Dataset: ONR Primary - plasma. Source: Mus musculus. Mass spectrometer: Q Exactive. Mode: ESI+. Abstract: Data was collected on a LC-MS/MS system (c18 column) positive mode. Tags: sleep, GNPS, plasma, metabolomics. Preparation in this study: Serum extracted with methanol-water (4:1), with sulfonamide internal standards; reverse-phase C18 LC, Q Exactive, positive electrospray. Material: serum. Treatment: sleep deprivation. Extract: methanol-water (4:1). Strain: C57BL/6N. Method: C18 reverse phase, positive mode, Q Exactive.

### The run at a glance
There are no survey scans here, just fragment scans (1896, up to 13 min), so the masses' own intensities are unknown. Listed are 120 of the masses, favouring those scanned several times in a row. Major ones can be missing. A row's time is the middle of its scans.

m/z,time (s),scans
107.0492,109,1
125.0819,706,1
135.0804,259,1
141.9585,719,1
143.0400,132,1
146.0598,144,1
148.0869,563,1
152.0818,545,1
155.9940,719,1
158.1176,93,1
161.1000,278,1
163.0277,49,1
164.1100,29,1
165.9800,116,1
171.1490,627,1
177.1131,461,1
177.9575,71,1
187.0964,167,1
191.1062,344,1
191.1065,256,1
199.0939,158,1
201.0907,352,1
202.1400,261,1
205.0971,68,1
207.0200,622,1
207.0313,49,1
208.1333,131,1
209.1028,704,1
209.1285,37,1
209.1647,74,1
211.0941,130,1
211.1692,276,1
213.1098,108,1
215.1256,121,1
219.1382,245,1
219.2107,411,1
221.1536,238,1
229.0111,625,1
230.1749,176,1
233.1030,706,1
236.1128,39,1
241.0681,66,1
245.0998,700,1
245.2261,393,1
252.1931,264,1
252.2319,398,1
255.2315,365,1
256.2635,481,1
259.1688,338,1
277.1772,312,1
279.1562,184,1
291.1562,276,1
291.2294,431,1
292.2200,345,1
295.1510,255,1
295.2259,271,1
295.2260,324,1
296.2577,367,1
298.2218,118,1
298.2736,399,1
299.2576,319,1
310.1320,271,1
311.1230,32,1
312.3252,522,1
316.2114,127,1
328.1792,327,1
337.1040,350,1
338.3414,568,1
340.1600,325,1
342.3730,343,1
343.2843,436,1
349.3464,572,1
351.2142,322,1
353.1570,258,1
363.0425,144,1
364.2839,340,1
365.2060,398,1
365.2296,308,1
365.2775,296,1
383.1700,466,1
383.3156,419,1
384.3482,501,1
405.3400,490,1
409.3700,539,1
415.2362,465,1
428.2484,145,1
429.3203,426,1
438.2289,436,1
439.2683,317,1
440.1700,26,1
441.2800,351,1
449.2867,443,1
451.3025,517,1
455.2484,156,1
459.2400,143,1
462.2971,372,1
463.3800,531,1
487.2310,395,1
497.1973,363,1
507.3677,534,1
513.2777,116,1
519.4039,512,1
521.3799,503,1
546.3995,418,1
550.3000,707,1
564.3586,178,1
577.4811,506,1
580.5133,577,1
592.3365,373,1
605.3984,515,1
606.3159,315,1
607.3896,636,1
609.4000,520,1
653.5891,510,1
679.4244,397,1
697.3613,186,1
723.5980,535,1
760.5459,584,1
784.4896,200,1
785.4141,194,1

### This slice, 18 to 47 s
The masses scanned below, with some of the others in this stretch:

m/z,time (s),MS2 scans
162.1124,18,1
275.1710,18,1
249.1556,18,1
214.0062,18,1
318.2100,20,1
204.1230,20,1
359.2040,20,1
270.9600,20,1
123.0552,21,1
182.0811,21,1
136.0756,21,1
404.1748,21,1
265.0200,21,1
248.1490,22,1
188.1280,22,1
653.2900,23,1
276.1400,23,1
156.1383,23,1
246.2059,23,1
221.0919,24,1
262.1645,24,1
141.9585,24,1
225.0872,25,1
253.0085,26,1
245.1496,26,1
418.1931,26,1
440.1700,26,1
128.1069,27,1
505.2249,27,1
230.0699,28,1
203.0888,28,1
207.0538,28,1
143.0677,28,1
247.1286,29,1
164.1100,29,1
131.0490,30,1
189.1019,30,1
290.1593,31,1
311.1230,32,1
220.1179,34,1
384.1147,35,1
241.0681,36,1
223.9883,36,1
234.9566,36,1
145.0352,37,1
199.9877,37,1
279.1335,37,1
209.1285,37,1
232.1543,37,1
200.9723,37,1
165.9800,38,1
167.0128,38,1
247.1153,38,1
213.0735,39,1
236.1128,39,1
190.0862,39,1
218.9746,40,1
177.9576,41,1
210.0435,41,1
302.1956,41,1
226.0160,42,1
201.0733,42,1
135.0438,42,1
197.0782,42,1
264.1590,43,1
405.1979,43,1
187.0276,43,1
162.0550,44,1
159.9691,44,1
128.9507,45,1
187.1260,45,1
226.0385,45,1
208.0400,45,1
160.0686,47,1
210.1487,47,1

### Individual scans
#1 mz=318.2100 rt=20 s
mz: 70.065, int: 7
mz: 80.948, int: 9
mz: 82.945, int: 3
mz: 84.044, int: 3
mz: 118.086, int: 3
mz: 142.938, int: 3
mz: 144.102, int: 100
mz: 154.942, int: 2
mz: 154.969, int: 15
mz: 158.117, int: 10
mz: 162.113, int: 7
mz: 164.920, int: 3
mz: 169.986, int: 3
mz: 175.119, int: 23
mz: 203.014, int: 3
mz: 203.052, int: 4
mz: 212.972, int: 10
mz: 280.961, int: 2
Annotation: By mass alone: 162.113 C7H16NO3+, 158.117 C8H16NO2+, 144.102 C7H14NO2+, 70.065 C4H8N+. Ranked ion formulas (unconfirmed): C16H32NO3S+ 0.18.

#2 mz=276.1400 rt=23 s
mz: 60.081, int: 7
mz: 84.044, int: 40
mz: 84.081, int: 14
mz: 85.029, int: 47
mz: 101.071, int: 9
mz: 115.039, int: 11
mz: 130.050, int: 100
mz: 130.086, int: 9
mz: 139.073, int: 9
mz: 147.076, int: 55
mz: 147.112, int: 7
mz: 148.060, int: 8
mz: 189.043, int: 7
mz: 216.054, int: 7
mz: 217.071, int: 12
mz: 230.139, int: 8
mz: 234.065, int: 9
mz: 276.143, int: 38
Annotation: By mass alone: 84.081 C5H10N+, 84.044 C4H6NO+, 60.081 C3H10N+.

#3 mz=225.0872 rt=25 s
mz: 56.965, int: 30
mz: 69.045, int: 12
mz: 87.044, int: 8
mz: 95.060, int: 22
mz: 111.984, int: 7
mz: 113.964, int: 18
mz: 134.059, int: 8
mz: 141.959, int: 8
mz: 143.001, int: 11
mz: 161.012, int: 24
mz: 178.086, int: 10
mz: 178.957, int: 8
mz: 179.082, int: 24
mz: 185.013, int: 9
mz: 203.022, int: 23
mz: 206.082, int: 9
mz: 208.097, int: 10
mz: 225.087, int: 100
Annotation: The ion is C10H13N2O4+. This scan alone may not settle the call.

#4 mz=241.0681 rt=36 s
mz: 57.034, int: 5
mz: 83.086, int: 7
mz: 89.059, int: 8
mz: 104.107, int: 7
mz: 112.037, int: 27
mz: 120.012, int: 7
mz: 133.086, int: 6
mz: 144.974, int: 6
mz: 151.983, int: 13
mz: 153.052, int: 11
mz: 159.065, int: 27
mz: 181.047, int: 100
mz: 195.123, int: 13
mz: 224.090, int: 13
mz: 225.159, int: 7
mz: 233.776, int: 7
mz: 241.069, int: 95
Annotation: [M+Na]+ of C9H14O6, probably triacetin, CC(=O)OCC(COC(C)=O)OC(C)=O. Confidence 0.82.
Chance of each structure for C9H14O6 [M+Na]+:
triacetin, CC(=O)OCC(COC(C)=O)OC(C)=O (0.82)
none of these (0.18)
Peak assignments:
241.069 = C9H14NaO6+ precursor
181.047 = C7H10NaO4+
159.065 = C7H11O4+
153.052 = C6H10NaO3+
133.086 = C6H13O3+
89.059 = C4H9O2+
83.086 = C6H11+
57.034 = C3H5O+

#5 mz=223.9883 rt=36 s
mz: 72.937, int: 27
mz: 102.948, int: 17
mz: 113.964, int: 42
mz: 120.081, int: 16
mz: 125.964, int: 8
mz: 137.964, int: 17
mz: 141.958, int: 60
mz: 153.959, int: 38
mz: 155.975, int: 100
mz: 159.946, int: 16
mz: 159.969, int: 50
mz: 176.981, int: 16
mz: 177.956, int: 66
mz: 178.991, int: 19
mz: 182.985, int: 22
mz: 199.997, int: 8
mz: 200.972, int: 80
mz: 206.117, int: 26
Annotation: Reads as inorganic or metal-containing ion. Confidence 0.80.

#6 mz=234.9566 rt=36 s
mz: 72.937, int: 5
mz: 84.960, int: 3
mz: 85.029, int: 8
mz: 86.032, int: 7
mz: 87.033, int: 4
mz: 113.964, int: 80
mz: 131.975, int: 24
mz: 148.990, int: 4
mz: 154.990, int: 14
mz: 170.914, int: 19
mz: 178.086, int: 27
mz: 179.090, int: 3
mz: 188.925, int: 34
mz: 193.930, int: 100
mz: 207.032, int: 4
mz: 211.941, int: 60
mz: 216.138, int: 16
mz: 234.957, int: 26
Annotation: Reads as inorganic or metal-containing ion. Confidence 0.80.

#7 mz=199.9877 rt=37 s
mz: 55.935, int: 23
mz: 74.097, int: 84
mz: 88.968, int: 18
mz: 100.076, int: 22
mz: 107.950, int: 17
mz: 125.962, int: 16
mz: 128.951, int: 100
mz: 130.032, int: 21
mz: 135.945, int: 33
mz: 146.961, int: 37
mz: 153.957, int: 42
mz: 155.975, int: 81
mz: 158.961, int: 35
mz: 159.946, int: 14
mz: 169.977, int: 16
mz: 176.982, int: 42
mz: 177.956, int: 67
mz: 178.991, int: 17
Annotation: Reads as inorganic or metal-containing ion. Confidence 0.80.

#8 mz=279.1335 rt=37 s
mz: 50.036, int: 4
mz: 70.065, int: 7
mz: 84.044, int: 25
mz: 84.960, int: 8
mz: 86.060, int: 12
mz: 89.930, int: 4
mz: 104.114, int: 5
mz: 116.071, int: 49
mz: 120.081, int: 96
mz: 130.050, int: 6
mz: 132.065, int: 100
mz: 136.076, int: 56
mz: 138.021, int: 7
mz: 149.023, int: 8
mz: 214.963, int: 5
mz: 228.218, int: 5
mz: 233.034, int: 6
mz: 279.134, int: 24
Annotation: [M+H]+ of C14H18N2O4; a weak lead is NC(Cc1ccccc1)C(=O)N1CC(O)CC1C(=O)O or something close to it. Confidence 0.60. Class: Carboxylic acids and derivatives.
Peak assignments:
279.134 = C14H19N2O4+ precursor
149.023 = C8H5O3+
136.076 = C8H10NO+
132.065 = C5H10NO3+
130.050 = C5H8NO3+
120.081 = C8H10N+
116.071 = C5H10NO2+
86.060 = C4H8NO+
84.044 = C4H6NO+
70.065 = C4H8N+

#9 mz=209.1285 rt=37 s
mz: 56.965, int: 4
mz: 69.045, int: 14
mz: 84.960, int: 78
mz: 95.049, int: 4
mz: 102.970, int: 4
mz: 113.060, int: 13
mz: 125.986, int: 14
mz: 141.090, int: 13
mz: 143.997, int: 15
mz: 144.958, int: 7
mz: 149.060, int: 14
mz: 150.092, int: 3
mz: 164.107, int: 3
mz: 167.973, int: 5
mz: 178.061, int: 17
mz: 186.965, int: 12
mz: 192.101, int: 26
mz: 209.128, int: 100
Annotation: Ion formula probably C11H17N2O2+. This scan alone may not settle the call.

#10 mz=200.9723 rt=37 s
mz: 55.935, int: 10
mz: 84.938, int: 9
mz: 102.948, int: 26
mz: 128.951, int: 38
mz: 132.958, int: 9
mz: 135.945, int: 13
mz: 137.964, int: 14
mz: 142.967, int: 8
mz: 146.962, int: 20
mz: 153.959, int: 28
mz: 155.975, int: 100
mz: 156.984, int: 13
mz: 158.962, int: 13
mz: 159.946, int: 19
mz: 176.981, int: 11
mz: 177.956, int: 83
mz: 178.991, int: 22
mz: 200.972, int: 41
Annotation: Reads as inorganic or metal-containing ion. Confidence 0.80.

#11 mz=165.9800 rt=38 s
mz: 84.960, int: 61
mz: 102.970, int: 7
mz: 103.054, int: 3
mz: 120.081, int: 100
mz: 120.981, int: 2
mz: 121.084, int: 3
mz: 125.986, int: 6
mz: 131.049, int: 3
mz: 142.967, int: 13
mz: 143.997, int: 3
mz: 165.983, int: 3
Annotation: Reads as inorganic or metal-containing ion. Confidence 0.80.

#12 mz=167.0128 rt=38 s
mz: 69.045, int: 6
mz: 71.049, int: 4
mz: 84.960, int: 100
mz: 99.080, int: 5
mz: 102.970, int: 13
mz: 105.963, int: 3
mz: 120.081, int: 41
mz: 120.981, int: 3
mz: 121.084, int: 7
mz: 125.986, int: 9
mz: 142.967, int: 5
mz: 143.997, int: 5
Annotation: Probably not a sample metabolite as such: calcium adduct ion, CaC5H7N2O2+. Confidence 0.86.

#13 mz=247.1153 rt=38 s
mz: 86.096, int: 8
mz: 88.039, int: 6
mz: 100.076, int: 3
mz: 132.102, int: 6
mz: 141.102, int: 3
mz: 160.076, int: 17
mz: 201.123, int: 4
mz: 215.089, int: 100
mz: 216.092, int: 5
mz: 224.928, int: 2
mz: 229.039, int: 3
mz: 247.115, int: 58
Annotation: Mass differences fit CH4O to 215.089. By mass alone: 88.039 C3H6NO2+, 86.096 C5H12N+.

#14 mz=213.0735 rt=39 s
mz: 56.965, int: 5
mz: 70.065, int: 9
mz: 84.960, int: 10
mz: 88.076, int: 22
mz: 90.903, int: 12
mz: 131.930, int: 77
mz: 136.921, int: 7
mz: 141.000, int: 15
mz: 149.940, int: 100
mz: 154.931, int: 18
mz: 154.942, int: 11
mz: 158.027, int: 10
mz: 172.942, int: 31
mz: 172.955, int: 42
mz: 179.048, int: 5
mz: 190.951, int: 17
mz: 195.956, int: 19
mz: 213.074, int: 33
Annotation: By mass alone: 70.065 C4H8N+.

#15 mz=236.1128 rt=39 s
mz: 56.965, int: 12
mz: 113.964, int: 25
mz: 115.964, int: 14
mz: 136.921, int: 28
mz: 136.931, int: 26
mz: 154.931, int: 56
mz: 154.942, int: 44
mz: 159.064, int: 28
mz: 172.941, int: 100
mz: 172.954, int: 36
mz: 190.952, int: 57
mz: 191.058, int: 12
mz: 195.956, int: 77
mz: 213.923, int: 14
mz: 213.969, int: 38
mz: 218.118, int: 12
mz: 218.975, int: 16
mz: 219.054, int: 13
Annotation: Comes out with scan 4, and together they fit one molecule, C9H14O6, as [M+Na]+ there and [M+NH4]+ here. Without that clue: Reads as inorganic or metal-containing ion. Confidence 0.80.

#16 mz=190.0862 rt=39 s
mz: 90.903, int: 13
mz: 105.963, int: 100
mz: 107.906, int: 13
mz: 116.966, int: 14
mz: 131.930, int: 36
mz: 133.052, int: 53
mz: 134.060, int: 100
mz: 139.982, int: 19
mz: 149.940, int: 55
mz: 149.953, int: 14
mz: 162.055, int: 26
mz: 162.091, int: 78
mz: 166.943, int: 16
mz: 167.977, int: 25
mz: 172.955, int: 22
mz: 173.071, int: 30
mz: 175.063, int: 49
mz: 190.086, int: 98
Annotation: Ion formula probably C11H12NO2+.

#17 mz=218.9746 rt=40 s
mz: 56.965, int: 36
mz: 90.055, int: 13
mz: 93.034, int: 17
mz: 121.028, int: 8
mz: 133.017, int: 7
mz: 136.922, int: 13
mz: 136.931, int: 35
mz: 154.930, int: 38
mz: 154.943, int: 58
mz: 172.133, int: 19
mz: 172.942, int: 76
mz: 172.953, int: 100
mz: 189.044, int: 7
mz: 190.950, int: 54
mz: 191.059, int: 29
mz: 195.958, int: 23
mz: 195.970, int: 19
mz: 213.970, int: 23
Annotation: Reads as inorganic or metal-containing ion. Confidence 0.80.

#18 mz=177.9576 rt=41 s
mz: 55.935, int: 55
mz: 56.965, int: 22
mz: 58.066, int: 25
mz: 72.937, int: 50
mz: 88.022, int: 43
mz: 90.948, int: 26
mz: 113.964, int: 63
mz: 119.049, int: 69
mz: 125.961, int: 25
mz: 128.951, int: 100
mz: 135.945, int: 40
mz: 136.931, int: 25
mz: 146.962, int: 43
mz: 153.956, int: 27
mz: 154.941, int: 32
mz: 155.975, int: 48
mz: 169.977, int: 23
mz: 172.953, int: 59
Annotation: Reads as inorganic or metal-containing ion. Confidence 0.80.

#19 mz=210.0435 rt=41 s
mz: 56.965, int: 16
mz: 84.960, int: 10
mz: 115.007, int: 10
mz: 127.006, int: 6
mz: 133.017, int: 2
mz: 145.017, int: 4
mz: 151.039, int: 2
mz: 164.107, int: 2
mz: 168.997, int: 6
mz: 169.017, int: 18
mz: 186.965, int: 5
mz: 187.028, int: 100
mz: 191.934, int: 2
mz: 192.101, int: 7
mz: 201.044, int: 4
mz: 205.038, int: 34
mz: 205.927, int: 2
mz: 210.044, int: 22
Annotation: Probably not a sample metabolite as such: calcium adduct ion, CaC8H12NO3+. Confidence 0.70.

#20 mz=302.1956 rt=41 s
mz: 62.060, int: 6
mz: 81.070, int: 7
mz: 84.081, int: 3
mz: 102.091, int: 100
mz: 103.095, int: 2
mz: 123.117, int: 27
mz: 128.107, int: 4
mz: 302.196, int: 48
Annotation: [M+H]+ of C15H27NO5; best candidate, uncertain: CC1(C)CC(OC(=O)CCC(=O)O)CC(C)(C)N1CCO. Confidence 0.66.
Chance of each structure for C15H27NO5 [M+H]+:
CC1(C)CC(OC(=O)CCC(=O)O)CC(C)(C)N1CCO (0.66)
CC1(C)CC(O)CC(C)(C)N1CCOC(=O)CCC(=O)O (0.05)
CCON1C(C)(C)CC(OC(=O)CCC(=O)O)CC1(C)C (0.04)
CC(O)N1C(C)(C)CC(OC(=O)CCC(=O)O)CC1(C)C (0.03)
none of these (0.22)
Peak assignments:
302.196 = C15H28NO5+ precursor
123.117 = C9H15+
102.091 = C5H12NO+
81.070 = C6H9+
62.060 = C2H8NO+

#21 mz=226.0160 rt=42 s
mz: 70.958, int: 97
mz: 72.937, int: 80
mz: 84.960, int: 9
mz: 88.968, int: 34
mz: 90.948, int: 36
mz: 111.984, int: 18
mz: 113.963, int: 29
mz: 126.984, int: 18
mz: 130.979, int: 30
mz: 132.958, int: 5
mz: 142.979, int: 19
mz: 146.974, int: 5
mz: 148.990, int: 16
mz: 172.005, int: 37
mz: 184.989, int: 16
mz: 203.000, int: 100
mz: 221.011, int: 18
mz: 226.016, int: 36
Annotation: Reads as inorganic or metal-containing ion. Confidence 0.80.

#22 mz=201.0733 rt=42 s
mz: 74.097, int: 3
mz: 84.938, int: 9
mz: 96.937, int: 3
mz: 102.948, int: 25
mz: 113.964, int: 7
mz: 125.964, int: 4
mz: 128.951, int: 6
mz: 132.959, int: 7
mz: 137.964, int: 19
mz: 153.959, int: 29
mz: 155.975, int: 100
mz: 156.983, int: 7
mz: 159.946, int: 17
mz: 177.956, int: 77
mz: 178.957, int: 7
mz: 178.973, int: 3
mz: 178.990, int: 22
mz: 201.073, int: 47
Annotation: Reads as inorganic or metal-containing ion. Confidence 0.80.

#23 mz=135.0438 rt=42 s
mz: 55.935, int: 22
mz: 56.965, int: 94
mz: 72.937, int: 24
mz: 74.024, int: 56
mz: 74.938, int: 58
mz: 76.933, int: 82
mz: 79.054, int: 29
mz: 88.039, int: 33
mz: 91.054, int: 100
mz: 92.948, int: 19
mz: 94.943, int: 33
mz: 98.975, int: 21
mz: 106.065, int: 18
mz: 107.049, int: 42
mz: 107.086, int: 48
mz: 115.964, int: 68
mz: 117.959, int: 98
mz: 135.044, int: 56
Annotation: The ion is C8H7O2+. This scan alone may not settle the call. Much of the strong signal is not assigned to this ion.

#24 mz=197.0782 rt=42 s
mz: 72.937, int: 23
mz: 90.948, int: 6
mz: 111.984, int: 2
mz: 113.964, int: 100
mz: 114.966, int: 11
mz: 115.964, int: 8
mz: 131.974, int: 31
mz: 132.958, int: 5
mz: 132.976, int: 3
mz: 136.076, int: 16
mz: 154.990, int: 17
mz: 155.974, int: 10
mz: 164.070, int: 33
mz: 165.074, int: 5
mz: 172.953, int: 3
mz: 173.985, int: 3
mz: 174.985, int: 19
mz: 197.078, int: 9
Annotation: Reads as inorganic or metal-containing ion. Confidence 0.80.

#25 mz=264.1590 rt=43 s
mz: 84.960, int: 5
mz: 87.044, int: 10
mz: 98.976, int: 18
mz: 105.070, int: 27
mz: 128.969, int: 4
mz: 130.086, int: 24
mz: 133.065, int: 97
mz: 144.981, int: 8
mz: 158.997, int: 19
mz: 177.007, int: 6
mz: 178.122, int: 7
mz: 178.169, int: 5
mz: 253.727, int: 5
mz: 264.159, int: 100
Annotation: Likely formula C15H21NO3 ([M+H]+, ion C15H22NO3+). Confidence 0.90.
Peak assignments:
264.159 = C15H22NO3+ precursor
178.122 = C11H16NO+
133.065 = C9H9O+
130.086 = C6H12NO2+
105.070 = C8H9+
87.044 = C4H7O2+

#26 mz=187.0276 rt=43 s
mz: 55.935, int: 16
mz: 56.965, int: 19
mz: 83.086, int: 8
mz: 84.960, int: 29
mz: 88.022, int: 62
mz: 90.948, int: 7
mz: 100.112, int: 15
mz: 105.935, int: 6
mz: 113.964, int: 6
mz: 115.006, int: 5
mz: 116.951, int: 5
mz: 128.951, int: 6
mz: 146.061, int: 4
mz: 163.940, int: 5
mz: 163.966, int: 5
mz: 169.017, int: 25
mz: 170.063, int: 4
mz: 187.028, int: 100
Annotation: Probably not a sample metabolite as such: calcium adduct ion, CaC6H11O4+. Confidence 0.71.

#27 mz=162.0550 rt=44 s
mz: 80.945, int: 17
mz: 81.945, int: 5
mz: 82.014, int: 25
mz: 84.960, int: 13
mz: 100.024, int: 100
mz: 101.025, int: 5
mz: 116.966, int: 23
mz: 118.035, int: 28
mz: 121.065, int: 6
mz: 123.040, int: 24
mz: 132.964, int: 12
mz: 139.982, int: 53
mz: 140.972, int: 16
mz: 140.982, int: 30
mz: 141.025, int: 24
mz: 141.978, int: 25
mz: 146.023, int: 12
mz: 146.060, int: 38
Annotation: Ion formula probably C9H8NO2+. This scan alone may not settle the call. Much of the strong signal is not assigned to this ion.

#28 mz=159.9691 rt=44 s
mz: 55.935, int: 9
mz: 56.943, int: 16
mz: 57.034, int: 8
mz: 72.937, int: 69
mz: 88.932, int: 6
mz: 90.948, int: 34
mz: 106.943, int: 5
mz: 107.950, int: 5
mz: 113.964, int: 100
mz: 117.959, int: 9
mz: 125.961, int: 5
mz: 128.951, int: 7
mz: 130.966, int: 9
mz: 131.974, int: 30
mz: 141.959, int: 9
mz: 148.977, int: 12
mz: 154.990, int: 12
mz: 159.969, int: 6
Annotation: Reads as inorganic or metal-containing ion. Confidence 0.80.

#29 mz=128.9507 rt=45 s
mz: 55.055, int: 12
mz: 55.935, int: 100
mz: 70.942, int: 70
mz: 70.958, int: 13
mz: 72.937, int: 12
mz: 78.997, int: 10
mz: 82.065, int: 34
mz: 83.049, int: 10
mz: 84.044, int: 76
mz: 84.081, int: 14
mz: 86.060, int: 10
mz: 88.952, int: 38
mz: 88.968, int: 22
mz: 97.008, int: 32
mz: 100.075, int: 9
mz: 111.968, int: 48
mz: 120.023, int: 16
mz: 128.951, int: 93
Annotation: Reads as inorganic or metal-containing ion. Confidence 0.80.

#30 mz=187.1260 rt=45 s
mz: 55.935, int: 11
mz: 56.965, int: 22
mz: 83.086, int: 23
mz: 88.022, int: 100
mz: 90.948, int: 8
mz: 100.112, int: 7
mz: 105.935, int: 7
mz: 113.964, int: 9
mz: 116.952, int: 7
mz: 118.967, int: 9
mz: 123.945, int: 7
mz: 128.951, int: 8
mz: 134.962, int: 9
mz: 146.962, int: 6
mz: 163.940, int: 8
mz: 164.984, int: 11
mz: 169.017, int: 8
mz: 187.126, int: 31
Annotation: Ion formula probably C9H19N2S+. The call may need more than this one scan. Confidence 0.80.
Chance of each structure for C9H18N2S [M+H]+:
3-cyclohexyl-1,1-dimethylthiourea, CN(C)C(=S)NC1CCCCC1 (0.41)
none of these (0.59)
Peak assignments:
187.126 = C9H19N2S+ precursor
100.112 = C6H14N+
88.022 = C3H6NS+
83.086 = C6H11+

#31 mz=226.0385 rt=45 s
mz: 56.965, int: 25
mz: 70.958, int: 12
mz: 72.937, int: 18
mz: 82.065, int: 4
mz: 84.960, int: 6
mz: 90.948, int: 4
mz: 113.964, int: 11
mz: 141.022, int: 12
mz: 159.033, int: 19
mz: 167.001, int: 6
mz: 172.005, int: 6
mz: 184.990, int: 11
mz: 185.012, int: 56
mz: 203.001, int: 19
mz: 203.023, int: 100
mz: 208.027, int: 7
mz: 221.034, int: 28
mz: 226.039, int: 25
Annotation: Reads as metal adduct ion. Confidence 0.80.

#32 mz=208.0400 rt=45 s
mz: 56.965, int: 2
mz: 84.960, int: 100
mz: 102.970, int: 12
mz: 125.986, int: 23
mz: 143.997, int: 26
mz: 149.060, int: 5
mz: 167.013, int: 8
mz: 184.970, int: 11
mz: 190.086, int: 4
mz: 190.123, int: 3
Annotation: Probably not a sample metabolite as such: calcium adduct ion, CaC7H10N3O2+. Confidence 0.66.

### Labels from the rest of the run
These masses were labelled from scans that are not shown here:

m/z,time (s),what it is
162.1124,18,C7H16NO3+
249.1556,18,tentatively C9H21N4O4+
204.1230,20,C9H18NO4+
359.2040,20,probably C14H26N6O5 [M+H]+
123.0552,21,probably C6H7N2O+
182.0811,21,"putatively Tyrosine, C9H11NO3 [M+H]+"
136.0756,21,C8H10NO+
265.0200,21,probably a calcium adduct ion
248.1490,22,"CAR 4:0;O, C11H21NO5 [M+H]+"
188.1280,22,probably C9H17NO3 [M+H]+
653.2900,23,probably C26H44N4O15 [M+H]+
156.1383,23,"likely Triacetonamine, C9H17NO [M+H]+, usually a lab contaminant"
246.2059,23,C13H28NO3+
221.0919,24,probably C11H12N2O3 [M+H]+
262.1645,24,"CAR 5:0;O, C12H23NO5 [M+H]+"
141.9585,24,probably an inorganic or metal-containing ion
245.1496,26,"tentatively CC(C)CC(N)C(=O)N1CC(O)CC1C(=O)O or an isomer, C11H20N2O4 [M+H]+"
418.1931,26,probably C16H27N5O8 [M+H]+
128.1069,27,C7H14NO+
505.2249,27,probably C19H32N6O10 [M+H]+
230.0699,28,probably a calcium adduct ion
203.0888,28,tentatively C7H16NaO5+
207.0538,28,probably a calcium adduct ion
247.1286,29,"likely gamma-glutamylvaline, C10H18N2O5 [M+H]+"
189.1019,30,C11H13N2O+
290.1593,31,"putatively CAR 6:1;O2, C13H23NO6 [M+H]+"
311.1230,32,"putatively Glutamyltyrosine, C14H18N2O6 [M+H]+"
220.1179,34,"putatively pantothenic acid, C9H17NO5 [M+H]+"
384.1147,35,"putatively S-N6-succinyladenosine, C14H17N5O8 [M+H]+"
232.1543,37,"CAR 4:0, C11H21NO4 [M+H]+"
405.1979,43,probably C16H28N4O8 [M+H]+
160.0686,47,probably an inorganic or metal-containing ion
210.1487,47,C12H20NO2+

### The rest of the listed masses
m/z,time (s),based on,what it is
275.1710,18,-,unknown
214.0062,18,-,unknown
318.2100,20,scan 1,unknown
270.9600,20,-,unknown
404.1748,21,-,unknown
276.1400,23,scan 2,unknown
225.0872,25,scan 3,probably C10H13N2O4+
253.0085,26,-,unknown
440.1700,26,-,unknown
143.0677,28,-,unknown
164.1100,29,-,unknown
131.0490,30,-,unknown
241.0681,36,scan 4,"likely triacetin, C9H14O6 [M+Na]+"
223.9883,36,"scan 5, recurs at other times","probably an inorganic or metal-containing ion (perhaps background, or a peak's tail)"
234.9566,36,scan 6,probably an inorganic or metal-containing ion
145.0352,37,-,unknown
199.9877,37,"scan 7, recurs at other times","probably an inorganic or metal-containing ion (perhaps background, or a peak's tail)"
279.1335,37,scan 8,"tentatively NC(Cc1ccccc1)C(=O)N1CC(O)CC1C(=O)O or an isomer, C14H18N2O4 [M+H]+"
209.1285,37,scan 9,tentatively C11H17N2O2+
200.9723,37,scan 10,probably an inorganic or metal-containing ion
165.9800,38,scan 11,probably an inorganic or metal-containing ion
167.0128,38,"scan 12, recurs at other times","probably a calcium adduct ion (perhaps background, or a peak's tail)"
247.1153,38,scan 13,unknown
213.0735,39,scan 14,unknown
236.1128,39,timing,probably [M+NH4]+ of the molecule that gives 241.0681 (likely triacetin)
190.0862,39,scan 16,tentatively C11H12NO2+
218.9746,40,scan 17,probably an inorganic or metal-containing ion
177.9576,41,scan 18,probably an inorganic or metal-containing ion
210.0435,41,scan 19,probably a calcium adduct ion
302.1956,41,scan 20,"tentatively CC1(C)CC(OC(=O)CCC(=O)O)CC(C)(C)N1CCO, C15H27NO5 [M+H]+, usually a lab contaminant"
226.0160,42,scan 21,probably an inorganic or metal-containing ion
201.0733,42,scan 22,probably an inorganic or metal-containing ion
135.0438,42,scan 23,probably C8H7O2+ (the spectrum may be mixed)
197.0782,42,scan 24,probably an inorganic or metal-containing ion
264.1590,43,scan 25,probably C15H21NO3 [M+H]+
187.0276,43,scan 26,probably a calcium adduct ion
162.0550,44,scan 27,tentatively C9H8NO2+ (the spectrum may be mixed)
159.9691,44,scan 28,probably an inorganic or metal-containing ion
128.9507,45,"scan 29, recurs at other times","probably an inorganic or metal-containing ion (perhaps background, or a peak's tail)"
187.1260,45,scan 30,tentatively C9H19N2S+
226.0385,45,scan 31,probably a metal adduct ion
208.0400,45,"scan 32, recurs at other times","probably a calcium adduct ion (perhaps background, or a peak's tail)"

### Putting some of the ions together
- At 36 s, 2 masses probably come from one molecule, likely triacetin (C9H14O6): 241.0681 [M+Na]+ and 236.1128 [M+NH4]+.